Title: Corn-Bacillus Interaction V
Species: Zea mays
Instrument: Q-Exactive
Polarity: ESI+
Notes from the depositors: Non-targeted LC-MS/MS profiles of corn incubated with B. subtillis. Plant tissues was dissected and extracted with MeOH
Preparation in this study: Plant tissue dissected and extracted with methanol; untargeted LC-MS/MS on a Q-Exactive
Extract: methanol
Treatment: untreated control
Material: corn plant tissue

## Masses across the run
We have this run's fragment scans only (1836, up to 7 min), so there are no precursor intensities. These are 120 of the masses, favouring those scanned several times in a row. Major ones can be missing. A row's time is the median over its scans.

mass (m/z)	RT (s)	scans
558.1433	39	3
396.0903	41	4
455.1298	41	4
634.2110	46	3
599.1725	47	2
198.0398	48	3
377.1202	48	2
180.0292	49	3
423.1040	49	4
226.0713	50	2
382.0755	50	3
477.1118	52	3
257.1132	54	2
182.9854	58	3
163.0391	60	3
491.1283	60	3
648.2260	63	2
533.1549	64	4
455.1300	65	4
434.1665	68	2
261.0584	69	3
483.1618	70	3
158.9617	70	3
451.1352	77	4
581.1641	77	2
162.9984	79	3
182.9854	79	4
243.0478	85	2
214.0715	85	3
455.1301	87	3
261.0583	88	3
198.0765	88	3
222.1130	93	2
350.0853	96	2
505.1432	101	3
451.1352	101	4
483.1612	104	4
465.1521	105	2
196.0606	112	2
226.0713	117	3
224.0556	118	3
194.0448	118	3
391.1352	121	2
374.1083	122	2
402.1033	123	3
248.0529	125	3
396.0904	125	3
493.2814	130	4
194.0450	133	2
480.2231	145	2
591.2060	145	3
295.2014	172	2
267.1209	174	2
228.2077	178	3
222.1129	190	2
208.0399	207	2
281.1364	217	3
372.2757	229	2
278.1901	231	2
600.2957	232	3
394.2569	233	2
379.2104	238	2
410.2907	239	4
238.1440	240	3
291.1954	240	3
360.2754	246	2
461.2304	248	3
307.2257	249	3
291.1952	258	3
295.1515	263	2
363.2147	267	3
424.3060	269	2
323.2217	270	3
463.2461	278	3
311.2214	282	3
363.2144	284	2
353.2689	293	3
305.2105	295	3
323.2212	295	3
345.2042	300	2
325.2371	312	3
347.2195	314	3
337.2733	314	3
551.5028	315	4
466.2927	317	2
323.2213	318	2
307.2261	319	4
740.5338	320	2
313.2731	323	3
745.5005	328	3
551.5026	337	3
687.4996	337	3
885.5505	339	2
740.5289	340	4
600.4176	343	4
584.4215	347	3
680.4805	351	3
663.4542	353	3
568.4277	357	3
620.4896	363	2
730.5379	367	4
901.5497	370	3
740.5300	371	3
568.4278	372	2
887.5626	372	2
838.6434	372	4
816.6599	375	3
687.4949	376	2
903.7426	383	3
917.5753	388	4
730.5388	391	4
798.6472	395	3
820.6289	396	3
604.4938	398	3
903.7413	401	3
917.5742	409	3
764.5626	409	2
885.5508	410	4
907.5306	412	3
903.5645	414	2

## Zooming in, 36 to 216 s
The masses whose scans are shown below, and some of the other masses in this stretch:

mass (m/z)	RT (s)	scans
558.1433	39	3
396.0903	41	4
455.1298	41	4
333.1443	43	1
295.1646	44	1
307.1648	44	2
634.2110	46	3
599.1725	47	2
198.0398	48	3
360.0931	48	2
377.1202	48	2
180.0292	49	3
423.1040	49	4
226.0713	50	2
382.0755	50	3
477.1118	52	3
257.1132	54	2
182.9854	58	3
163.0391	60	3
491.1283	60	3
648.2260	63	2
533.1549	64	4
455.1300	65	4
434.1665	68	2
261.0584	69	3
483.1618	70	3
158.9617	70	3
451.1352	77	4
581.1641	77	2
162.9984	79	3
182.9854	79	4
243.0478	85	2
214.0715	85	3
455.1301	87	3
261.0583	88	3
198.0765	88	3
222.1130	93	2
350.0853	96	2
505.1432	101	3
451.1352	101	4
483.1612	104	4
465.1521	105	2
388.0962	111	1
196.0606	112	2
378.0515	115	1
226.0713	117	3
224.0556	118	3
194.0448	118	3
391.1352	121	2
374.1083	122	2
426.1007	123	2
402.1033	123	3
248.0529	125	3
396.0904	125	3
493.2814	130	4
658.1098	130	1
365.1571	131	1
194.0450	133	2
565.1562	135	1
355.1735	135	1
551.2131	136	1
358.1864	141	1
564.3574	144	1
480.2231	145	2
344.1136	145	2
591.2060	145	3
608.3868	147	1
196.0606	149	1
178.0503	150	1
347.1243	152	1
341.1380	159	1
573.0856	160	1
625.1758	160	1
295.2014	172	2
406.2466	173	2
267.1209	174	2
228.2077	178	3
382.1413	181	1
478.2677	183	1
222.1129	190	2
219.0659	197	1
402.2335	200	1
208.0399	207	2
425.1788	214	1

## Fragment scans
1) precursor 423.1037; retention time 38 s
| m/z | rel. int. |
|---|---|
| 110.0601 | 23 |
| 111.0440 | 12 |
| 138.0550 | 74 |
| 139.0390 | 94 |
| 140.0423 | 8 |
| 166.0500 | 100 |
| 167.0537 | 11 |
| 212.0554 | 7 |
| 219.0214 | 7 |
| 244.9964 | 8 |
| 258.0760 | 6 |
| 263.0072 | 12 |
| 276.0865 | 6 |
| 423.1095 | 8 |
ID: Tentatively DIMBOA, COc1ccc2c(c1)OC(O)C(=O)N2O (C9H9NO5, [2M+H]+). This ion alone may not settle the call.
Fragment ions:
  110.0601: C6H8NO+
  111.0440: C6H7O2+
  138.0550: C7H8NO2+
  139.0390: C7H7O3+
  166.0500: C8H8NO3+
  212.0554: C9H10NO5+
  258.0760: C14H12NO4+ (C4H7NO6 lost)
  276.0865: C14H14NO5+ (C4H5NO5 lost)

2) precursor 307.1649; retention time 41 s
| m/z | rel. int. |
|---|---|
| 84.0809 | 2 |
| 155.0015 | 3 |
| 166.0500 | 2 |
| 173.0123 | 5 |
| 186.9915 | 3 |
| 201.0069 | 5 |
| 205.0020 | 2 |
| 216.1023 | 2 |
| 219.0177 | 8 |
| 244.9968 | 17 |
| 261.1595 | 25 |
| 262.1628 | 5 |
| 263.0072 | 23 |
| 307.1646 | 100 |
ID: Likely calcium adduct ion: CaC10H27N4O4+.

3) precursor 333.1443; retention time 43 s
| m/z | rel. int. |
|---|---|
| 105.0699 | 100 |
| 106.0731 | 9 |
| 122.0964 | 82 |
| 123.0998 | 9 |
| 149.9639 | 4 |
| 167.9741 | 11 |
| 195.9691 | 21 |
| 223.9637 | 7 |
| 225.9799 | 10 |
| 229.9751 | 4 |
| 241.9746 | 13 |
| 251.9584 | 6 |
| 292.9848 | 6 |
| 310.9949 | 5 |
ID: Fragments with one fitting formula: 122.0964 C8H12N+, 105.0699 C8H9+. Tentative formulas, best first: C17H21N2O5+ 0.21. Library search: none.

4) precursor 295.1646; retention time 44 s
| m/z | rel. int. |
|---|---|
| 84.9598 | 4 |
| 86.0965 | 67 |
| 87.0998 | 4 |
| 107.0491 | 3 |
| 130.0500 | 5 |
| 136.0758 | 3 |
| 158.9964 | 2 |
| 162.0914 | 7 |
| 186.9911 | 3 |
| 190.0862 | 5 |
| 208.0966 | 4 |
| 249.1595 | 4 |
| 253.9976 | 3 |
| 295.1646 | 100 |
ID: Ion formula probably C15H23N2O4+. Likely class: Carboxylic acids and derivatives.
Fragment ions:
  86.0965: C5H12N+
  107.0491: C7H7O+ (C8H16N2O3 lost)
  130.0500: C5H8NO3+ (C10H15NO lost)
  136.0758: C8H10NO+ (C7H13NO3 lost)
  162.0914: C10H12NO+ (C5H11NO3 lost)
  190.0862: C11H12NO2+ (C4H11NO2 lost)
  208.0966: C11H14NO3+ (C4H9NO lost)
  249.1595: C14H21N2O2+ (CH2O2 lost)
  295.1646: precursor
Possible structures for C15H22N2O4 [M+H]+ (probability):
  H-Leu-Tyr-OH, CC(C)CC(N)C(=O)NC(Cc1ccc(O)cc1)C(=O)O (0.15)
  Ile-Tyr, CCC(C)C(N)C(=O)NC(Cc1ccc(O)cc1)C(=O)O (0.05)
  something else (0.80)

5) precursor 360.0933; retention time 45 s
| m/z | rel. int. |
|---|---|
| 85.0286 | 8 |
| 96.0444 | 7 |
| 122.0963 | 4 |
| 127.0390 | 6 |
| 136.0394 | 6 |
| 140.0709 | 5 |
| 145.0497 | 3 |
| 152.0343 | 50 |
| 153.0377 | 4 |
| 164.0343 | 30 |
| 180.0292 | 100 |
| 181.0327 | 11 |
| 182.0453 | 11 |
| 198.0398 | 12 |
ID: [M+H]+ of C14H17NO10; a weak lead is TRIBOA-glucoside, O=C1C(OC2OC(CO)C(O)C(O)C2O)Oc2cc(O)ccc2N1O or something close to it.
Fragment ions:
  85.0286: C4H5O2+
  96.0444: C5H6NO+
  127.0390: C6H7O3+
  136.0394: C7H6NO2+
  140.0709: C7H10NO2+
  152.0343: C7H6NO3+
  164.0343: C8H6NO3+ (C6H12O7 lost)
  180.0292: C8H6NO4+ (C6H12O6 lost)
  182.0453: C8H8NO4+ (C6H10O6 lost)
  198.0398: C8H8NO5+ (C6H10O5 lost)

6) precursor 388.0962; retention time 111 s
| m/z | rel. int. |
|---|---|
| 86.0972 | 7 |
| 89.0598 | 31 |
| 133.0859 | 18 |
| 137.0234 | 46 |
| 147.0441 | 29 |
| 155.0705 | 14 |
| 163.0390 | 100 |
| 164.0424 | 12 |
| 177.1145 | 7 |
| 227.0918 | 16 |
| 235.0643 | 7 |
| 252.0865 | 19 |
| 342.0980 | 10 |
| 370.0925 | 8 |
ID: Tentative formulas, best first: C18H18N3O5S+ 0.71. Top candidate: [M+H]+ of C18H17N3O5S. Under C18H18N3O5S+: assigned product ions: 252.0865 C12H14NO5+, 163.0390 C9H7O3+, 155.0705 C8H11O3+, 147.0441 C9H7O2+, 137.0234 C7H5O3+. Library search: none.

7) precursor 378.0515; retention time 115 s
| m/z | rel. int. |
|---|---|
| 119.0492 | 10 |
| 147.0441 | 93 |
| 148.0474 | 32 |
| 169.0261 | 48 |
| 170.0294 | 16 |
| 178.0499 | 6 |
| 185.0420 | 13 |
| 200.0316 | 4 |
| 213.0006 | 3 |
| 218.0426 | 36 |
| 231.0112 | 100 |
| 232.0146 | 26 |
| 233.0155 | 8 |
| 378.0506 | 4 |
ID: Ion formula probably C15H14NaO10+. The selected precursor is its M+1 isotope peak.

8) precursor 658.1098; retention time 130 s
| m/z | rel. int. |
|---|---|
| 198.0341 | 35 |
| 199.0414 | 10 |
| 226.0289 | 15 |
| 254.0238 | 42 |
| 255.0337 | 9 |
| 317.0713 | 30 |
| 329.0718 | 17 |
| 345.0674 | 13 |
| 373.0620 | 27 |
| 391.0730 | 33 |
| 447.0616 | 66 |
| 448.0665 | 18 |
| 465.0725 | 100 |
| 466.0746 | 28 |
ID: Tentative formulas, best first: C22H28NO22+ 0.10. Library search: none.

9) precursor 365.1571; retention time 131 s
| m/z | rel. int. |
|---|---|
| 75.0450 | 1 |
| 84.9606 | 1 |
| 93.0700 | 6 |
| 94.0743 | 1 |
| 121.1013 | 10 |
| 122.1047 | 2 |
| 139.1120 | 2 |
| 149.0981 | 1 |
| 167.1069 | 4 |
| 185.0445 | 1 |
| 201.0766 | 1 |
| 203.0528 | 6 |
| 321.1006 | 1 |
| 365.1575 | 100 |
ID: Likely formula C17H26O7 ([M+Na]+, ion C17H26NaO7+).
Fragment ions:
  75.0450: C3H7O2+
  93.0700: C7H9+
  121.1013: C9H13+
  139.1120: C9H15O+
  167.1069: C10H15O2+ (C7H11NaO5 lost)
  185.0445: C8H9O5+ (C9H17NaO2 lost)
  201.0766: C9H13O5+ (C8H13NaO2 lost)
  203.0528: C6H12NaO6+ (C11H14O lost)
  365.1575: precursor

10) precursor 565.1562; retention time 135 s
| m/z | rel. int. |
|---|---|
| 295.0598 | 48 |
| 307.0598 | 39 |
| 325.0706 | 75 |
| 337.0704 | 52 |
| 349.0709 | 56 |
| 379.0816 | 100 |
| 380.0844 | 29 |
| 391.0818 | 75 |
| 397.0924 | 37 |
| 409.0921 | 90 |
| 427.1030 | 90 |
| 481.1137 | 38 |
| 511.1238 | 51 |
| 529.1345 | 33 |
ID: C26H28O14, seen as [M+H]+. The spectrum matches Isoschaftoside, c1cc(-c2cc(=O)c3c(O)c(C4OCC(O)C(O)C4O)c(O)c(C4OC(CO)C(O)C(O)C4O)c3o2)ccc1O (MSI level 2).
Fragment ions:
  295.0598: C17H11O5+
  307.0598: C18H11O5+
  325.0706: C18H13O6+
  337.0704: C19H13O6+
  397.0924: C21H17O8+ (C5H12O6 lost)
  427.1030: C22H19O9+ (C4H10O5 lost)
  481.1137: C25H21O10+
  511.1238: C26H23O11+ (3 H2O lost)
  529.1345: C26H25O12+ (2 H2O lost)

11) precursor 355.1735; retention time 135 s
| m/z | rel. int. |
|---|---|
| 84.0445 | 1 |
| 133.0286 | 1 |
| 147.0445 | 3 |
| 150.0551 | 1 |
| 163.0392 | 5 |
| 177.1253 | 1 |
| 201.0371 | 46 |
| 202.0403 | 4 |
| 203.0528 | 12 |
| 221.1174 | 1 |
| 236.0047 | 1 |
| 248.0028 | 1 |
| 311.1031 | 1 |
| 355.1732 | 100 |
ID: Likely formula C16H28O7 ([M+Na]+, ion C16H28NaO7+).
Fragment ions:
  147.0445: C9H7O2+
  163.0392: C9H7O3+
  201.0371: C6H10NaO6+ (C10H18O lost)
  203.0528: C6H12NaO6+ (C10H16O lost)
  355.1732: precursor

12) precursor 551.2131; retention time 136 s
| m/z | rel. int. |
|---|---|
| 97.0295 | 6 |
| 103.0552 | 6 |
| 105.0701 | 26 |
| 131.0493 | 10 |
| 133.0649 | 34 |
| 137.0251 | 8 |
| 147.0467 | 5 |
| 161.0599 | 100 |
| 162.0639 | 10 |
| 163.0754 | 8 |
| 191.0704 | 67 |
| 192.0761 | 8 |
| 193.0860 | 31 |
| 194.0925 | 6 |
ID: Level 3: related to the [M+H-H2O]+ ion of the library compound, COc1ccc(C(OC2OC(CO)C(O)C(O)C2O)C(CO)Oc2ccc(C=CCO)cc2OC)cc1O, with +CH2O (+30.0106 Da). 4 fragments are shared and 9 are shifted. Ion formula C27H35O12+. Treat the relationship as a lead only.
Fragment ions:
  97.0295: C5H5O2+
  103.0552: C8H7+
  105.0701: C8H9+
  131.0493: C9H7O+
  133.0649: C9H9O+
  161.0599: C10H9O2+
  163.0754: C10H11O2+
  191.0704: C11H11O3+
  193.0860: C11H13O3+

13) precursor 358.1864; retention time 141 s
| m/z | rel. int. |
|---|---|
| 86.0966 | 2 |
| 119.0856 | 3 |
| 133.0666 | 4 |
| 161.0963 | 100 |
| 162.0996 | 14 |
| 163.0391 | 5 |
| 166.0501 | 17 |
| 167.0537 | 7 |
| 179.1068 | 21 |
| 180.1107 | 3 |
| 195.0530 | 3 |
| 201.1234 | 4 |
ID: Likely formula C17H24O7 ([M+NH4]+, ion C17H28NO7+).
Fragment ions:
  161.0963: C11H13O+ (C6H15NO6 lost)
  163.0391: C9H7O3+
  166.0501: C8H8NO3+ (C9H20O4 lost)
  179.1068: C11H15O2+ (C6H13NO5 lost)

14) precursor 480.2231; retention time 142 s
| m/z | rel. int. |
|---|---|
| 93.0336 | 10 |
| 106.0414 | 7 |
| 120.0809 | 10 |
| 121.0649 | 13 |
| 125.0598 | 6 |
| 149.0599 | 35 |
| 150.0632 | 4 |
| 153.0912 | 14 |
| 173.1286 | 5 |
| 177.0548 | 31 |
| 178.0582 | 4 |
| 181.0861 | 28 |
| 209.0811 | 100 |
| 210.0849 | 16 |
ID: Likely formula C24H30O9 ([M+NH4]+, ion C24H34NO9+).
Fragment ions:
  93.0336: C6H5O+
  121.0649: C8H9O+
  125.0598: C7H9O2+
  149.0599: C9H9O2+
  153.0912: C9H13O2+
  177.0548: C10H9O3+
  181.0861: C10H13O3+
  209.0811: C11H13O4+

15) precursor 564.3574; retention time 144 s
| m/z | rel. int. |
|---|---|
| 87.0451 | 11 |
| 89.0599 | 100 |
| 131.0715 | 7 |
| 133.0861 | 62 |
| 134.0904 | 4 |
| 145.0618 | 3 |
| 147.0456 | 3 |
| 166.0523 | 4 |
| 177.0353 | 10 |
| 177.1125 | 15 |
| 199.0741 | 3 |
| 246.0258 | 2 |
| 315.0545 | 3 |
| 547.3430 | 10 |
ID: C24H50O13, [M+NH4]+: dodecaethylene glycol or an isomer (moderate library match). O(CCO)CCOCCOCCOCCOCCOCCOCCOCCOCCOCCOCCO.
Fragment ions:
  87.0451: C4H7O2+
  89.0599: C4H9O2+
  133.0861: C6H13O3+
  177.1125: C8H17O4+

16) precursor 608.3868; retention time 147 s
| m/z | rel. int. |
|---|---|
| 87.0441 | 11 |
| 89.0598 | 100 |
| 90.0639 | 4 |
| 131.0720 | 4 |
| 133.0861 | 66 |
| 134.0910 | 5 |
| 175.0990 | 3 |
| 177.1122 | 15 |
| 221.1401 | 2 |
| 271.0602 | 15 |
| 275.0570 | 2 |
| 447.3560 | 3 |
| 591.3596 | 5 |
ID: C26H54O14, [M+NH4]+: HO-PEG13-OH or an isomer (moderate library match). C(COCCOCCOCCOCCOCCOCCOCCOCCOCCOCCO)OCCOCCO.
Fragment ions:
  87.0441: C4H7O2+
  89.0598: C4H9O2+
  133.0861: C6H13O3+
  177.1122: C8H17O4+
  221.1401: C10H21O5+

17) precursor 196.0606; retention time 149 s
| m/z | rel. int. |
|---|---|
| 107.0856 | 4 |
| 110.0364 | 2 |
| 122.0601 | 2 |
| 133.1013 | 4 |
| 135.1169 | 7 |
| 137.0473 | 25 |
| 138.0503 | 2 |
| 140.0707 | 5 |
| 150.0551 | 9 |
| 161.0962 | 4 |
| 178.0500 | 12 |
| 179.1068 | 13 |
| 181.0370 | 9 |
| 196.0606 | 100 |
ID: Likely formula C9H9NO4 ([M+H]+, ion C9H10NO4+).
Fragment ions:
  122.0601: C7H8NO+ (C2H2O3 lost)
  137.0473: C7H7NO2+•
  140.0707: C7H10NO2+ (C2O2 lost)
  150.0551: C8H8NO2+ (CH2O2 lost)
  178.0500: C9H8NO3+ (H2O lost)
  181.0370: C8H7NO4+•
  196.0606: precursor
Possible structures for C9H9NO4 [M+H]+ (probability):
  5,6-dimethoxy-1H-2,1-benzoxazol-3-one, COc1cc2[nH]oc(=O)c2cc1OC (0.08)
  5,6-dimethoxy-3H-1,3-benzoxazol-2-one, COc1cc2[nH]c(=O)oc2cc1OC (0.06)
  2-Hydroxy-6,7-dimethoxybenzoxazole, COc1ccc2[nH]c(=O)oc2c1OC (0.06)
  something else (0.80)

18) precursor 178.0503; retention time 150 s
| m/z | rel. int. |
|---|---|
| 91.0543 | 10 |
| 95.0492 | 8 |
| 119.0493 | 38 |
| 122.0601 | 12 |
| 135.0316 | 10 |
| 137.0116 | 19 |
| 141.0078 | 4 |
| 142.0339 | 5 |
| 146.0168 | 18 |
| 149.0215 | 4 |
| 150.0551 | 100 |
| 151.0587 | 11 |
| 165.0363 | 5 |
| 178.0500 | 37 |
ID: Composition C9H8NO3+; not identified further.
Fragment ions:
  91.0543: C7H7+ (C2HNO3 lost)
  95.0492: C6H7O+ (C3HNO2 lost)
  119.0493: C8H7O+ (CHNO2 lost)
  122.0601: C7H8NO+ (C2O2 lost)
  150.0551: C8H8NO2+ (CO lost)
  178.0500: precursor

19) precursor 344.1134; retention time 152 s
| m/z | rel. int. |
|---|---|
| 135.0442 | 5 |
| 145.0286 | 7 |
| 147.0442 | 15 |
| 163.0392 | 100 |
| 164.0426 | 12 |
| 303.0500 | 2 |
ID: Composition C18H18NO6+; not identified further.
Fragment ions:
  135.0442: C8H7O2+
  145.0286: C9H5O2+ (C9H13NO4 lost)
  147.0442: C9H7O2+ (C9H11NO4 lost)
  163.0392: C9H7O3+ (C9H11NO3 lost)

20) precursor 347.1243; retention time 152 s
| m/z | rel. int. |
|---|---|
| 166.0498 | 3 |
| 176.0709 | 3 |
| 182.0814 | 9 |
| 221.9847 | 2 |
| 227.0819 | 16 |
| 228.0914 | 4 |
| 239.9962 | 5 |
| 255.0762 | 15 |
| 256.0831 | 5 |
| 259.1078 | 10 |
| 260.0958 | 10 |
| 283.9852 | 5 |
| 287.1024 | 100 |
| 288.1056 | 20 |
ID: Likely formula C17H18N2O6 ([M+H]+, ion C17H19N2O6+).
Fragment ions:
  182.0814: C9H12NO3+ (C8H7NO3 lost)
  227.0819: C13H11N2O2+ (C4H8O4 lost)
  255.0762: C14H11N2O3+ (C3H8O3 lost)
  256.0831: C11H14NO6+ (C6H5N lost)
  259.1078: C14H15N2O3+ (C3H4O3 lost)
  287.1024: C15H15N2O4+ (C2H4O2 lost)

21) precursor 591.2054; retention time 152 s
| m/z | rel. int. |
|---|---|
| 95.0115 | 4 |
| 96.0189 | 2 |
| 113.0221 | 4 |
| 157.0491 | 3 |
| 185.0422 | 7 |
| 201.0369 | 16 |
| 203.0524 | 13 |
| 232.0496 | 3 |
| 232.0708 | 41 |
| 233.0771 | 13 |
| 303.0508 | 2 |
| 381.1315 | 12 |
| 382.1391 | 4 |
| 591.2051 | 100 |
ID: Likely formula C27H36O13 ([M+Na]+, ion C27H36NaO13+).
Fragment ions:
  95.0115: C3H4NaO2+
  113.0221: C3H6NaO3+
  157.0491: C7H9O4+
  185.0422: C6H10NaO5+
  201.0369: C6H10NaO6+
  203.0524: C6H12NaO6+
  232.0708: C11H13NaO4+•
  303.0508: C15H11O7+
  381.1315: C20H22NaO6+
  591.2051: precursor
Possible structures for C27H36O13 [M+Na]+ (probability):
  Guaiacylglycerol beta-sinapyl ether 7-O-glucoside, COc1cc(C(OC2OC(CO)C(O)C(O)C2O)C(CO)Oc2c(OC)cc(C=CCO)cc2OC)ccc1O (0.46)
  COc1cc(C=CCO)ccc1OC(CO)C(OC1OC(CO)C(O)C(O)C1O)c1cc(OC)c(O)c(OC)c1 (0.13)
  Citrusin B, COc1cc(C(O)C(CO)Oc2c(OC)cc(C=CCO)cc2OC)ccc1OC1OC(CO)C(O)C(O)C1O (0.06)
  something else (0.35)

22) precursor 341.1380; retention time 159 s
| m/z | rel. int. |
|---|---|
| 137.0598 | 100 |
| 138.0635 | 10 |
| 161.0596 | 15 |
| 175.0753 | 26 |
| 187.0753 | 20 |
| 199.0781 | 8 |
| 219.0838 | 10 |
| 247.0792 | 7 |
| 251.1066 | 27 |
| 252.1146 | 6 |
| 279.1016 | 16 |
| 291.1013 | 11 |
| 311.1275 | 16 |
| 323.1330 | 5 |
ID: Composition C20H21O5+; not identified further.
Fragment ions:
  137.0598: C8H9O2+
  161.0596: C10H9O2+ (C10H12O3 lost)
  175.0753: C11H11O2+ (C9H10O3 lost)
  187.0753: C12H11O2+ (C8H10O3 lost)
  251.1066: C17H15O2+ (C3H6O3 lost)
  279.1016: C18H15O3+ (C2H6O2 lost)
  291.1013: C19H15O3+
  311.1275: C19H19O4+ (CH2O lost)

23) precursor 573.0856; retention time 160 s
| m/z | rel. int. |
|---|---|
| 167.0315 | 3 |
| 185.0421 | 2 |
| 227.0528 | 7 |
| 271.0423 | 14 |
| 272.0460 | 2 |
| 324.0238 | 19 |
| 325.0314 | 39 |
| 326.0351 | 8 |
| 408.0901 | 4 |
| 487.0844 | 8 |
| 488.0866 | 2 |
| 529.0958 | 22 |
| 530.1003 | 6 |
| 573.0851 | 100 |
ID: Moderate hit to Quercetin 3-O-malonylglucoside, O=c1c(OC2OC(COC(=O)CC(=O)O)C(O)C(O)C2O)c(-c2ccc(O)c(O)c2)oc2cc(O)cc(O)c12; C24H22O15 as [M+Na]+. The formula is firmer than the structure. Class: Phenylpropanoids and polyketides / Flavonoids.
Fragment ions:
  167.0315: C6H8NaO4+
  185.0421: C6H10NaO5+
  227.0528: C8H12NaO6+
  271.0423: C9H12NaO8+
  324.0238: C15H9NaO7+•
  325.0314: C15H10NaO7+
  487.0844: C21H20NaO12+ (C3H2O3 lost)
  529.0958: C23H22NaO13+ (CO2 lost)
  573.0851: precursor

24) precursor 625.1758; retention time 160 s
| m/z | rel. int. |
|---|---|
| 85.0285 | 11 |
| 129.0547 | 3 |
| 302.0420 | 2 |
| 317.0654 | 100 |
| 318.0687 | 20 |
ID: Level 2: isorhamnetin-3-O-rutinoside | C28H32O16 | [M+H]+ | COc1cc(-c2oc3cc(O)cc(O)c3c(=O)c2OC2OC(COC3OC(C)C(O)C(O)C3O)C(O)C(O)C2O)ccc1O The isomer Isorhamnetin 3-O-neohesperidoside (COc1cc(-c2oc3cc(O)cc(O)c3c(=O)c2OC2OC(CO)C(O)C(O)C2OC2OC(C)C(O)C(O)C2O)ccc1O) fits about as well. Class: Flavonoids.
Fragment ions:
  85.0285: C4H5O2+
  129.0547: C6H9O3+
  317.0654: C16H13O7+

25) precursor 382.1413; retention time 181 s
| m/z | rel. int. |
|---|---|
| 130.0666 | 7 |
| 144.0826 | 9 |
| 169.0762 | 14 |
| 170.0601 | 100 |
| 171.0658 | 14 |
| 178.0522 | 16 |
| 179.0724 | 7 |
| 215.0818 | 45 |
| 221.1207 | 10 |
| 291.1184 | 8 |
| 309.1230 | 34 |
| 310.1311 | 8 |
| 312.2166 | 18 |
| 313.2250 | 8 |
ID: Likely formula C20H19N3O5 ([M+H]+, ion C20H20N3O5+).
Fragment ions:
  169.0762: C11H9N2+
  170.0601: C11H8NO+
  215.0818: C12H11N2O2+ (C8H9NO3 lost)
  309.1230: C18H17N2O3+ (C2H3NO2 lost)

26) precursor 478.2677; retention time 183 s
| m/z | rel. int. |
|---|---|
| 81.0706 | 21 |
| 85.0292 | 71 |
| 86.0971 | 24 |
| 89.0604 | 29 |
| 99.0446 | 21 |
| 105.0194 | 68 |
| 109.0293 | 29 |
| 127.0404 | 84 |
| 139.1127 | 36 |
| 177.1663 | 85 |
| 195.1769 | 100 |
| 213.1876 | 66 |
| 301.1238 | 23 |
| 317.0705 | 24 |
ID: Composition C22H40NO10+; not identified further.

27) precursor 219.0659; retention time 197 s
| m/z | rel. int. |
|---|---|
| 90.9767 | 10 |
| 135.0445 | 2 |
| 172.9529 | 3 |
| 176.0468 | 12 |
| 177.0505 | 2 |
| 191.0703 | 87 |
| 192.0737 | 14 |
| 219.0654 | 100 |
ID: Likely formula C12H10O4 ([M+H]+, ion C12H11O4+).
Fragment ions:
  176.0468: C10H8O3+•
  191.0703: C11H11O3+ (CO lost)
  219.0654: precursor
Possible structures for C12H10O4 [M+H]+ (probability):
  4-hydroxy-7-methoxy-3-methylnaphthalene-1,2-dione, COc1ccc2c(c1)C(=O)C(=O)C(C)=C2O (0.09)
  5-hydroxy-2-methoxy-7-methylnaphthalene-1,4-dione, COC1=CC(=O)c2c(O)cc(C)cc2C1=O (0.05)
  8-Hydroxy-2-methoxy-6-methyl-1,4-naphthoquinone, COC1=CC(=O)c2cc(C)cc(O)c2C1=O (0.04)
  something else (0.82)

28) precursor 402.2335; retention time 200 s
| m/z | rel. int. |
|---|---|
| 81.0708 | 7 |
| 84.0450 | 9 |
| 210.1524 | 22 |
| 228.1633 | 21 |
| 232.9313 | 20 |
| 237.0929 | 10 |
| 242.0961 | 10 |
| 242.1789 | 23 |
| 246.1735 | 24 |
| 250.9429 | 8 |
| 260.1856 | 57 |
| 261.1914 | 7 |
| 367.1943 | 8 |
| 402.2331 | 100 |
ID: Fragments with one fitting formula: 84.0450 C4H6NO+, 81.0708 C6H9+. Commonly read as 84.0450 (glutamate or glutamine fragment), though other structures fit. No formula scored well. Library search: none.

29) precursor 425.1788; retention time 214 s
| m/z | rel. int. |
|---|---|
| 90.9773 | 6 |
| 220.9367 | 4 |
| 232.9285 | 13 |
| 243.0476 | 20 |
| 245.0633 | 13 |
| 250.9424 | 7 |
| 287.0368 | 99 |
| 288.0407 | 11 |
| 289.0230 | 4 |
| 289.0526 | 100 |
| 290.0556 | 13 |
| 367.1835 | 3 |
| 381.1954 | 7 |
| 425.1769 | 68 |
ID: Likely formula C19H30O9 ([M+Na]+, ion C19H30NaO9+).
Fragment ions:
  243.0476: C8H12NaO7+ (C11H18O2 lost)
  245.0633: C8H14NaO7+ (C11H16O2 lost)
  287.0368: C9H12NaO9+ (C10H18 lost)
  289.0526: C9H14NaO9+ (C10H16 lost)
  425.1769: precursor
Possible structures for C19H30O9 [M+Na]+ (probability):
  C=CC(C)(CCC=C(C)C)OC1OC(COC(=O)CC(=O)O)C(O)C(O)C1O (0.49)
  CC(C)=CCCC(C)=CCOC1OC(COC(=O)CC(=O)O)C(O)C(O)C1O (0.18)
  something else (0.33)

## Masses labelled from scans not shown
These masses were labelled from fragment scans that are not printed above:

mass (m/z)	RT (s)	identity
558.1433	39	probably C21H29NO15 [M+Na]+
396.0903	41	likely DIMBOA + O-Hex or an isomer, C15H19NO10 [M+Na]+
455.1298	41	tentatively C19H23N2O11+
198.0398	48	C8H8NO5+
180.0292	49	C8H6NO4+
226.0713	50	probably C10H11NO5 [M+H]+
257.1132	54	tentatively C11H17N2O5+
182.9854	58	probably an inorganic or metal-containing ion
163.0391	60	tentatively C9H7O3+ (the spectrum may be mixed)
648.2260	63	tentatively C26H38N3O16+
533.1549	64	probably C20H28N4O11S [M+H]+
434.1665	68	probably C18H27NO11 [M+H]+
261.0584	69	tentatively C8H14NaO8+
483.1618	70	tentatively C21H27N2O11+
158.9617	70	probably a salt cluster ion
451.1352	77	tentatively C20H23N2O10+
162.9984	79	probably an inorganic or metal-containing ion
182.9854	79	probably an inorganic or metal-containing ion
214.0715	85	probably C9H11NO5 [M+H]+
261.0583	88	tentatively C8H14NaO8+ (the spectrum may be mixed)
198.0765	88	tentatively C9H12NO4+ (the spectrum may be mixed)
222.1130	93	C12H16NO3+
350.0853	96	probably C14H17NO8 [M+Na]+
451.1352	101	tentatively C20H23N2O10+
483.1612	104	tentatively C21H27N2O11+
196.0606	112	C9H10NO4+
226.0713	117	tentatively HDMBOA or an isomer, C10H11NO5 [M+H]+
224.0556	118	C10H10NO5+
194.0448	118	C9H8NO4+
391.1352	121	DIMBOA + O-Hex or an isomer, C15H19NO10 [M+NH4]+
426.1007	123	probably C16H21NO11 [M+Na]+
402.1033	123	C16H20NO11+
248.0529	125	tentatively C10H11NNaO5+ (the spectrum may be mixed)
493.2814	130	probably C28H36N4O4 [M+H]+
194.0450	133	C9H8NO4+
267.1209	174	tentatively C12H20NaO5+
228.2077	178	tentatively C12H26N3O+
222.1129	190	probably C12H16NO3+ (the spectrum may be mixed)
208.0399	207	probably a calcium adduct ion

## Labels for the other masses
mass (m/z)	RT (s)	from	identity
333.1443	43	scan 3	not assigned
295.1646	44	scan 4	tentatively C15H23N2O4+
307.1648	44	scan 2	probably a calcium adduct ion
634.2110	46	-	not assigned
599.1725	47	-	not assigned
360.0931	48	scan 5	tentatively TRIBOA-glucoside or an isomer, C14H17NO10 [M+H]+
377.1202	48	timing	probably [M+NH4]+ of the molecule that gives 360.0931 (tentatively TRIBOA-glucoside or an isomer)
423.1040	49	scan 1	tentatively DIMBOA, C9H9NO5 [2M+H]+
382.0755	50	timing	probably [M+Na]+ of the molecule that gives 360.0931 (tentatively TRIBOA-glucoside or an isomer)
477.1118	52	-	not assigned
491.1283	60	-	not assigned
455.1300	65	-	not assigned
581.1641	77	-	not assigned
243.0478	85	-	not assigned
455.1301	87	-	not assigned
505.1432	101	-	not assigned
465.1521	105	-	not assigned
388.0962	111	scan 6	not assigned
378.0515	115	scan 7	perhaps an isotope peak of C15H14NaO10+
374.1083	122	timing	probably [M+H]+ of the molecule that gives 391.1352 (DIMBOA + O-Hex or an isomer)
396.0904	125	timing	probably [M+Na]+ of the molecule that gives 391.1352 (DIMBOA + O-Hex or an isomer)
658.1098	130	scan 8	not assigned
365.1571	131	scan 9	probably C17H26O7 [M+Na]+
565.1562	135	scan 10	putatively Isoschaftoside, C26H28O14 [M+H]+
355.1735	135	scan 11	probably C16H28O7 [M+Na]+
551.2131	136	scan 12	C27H35O12+
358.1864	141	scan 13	probably C17H24O7 [M+NH4]+
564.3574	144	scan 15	tentatively dodecaethylene glycol or an isomer, C24H50O13 [M+NH4]+, usually a lab contaminant
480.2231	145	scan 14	probably C24H30O9 [M+NH4]+
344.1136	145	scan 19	C18H18NO6+
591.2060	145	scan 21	probably C27H36O13 [M+Na]+
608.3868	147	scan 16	tentatively HO-PEG13-OH or an isomer, C26H54O14 [M+NH4]+, usually a lab contaminant
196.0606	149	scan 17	probably C9H9NO4 [M+H]+
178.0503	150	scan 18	C9H8NO3+
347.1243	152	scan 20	probably C17H18N2O6 [M+H]+
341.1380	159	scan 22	C20H21O5+
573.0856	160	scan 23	tentatively Quercetin 3-O-malonylglucoside or an isomer, C24H22O15 [M+Na]+
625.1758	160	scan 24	putatively isorhamnetin-3-O-rutinoside or an isomer, C28H32O16 [M+H]+
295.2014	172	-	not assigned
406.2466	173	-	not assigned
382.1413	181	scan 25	probably C20H19N3O5 [M+H]+
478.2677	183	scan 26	probably C22H40NO10+
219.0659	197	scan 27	probably C12H10O4 [M+H]+
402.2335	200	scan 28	not assigned
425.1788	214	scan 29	probably C19H30O9 [M+Na]+

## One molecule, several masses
- At 48 s, 3 masses probably come from one molecule, tentatively TRIBOA-glucoside or an isomer (C14H17NO10): 360.0931 [M+H]+, 382.0755 [M+Na]+ and 377.1202 [M+NH4]+.
- At 121 s, 3 masses probably come from one molecule, DIMBOA + O-Hex or an isomer (C15H19NO10): 391.1352 [M+NH4]+, 374.1083 [M+H]+ and 396.0904 [M+Na]+.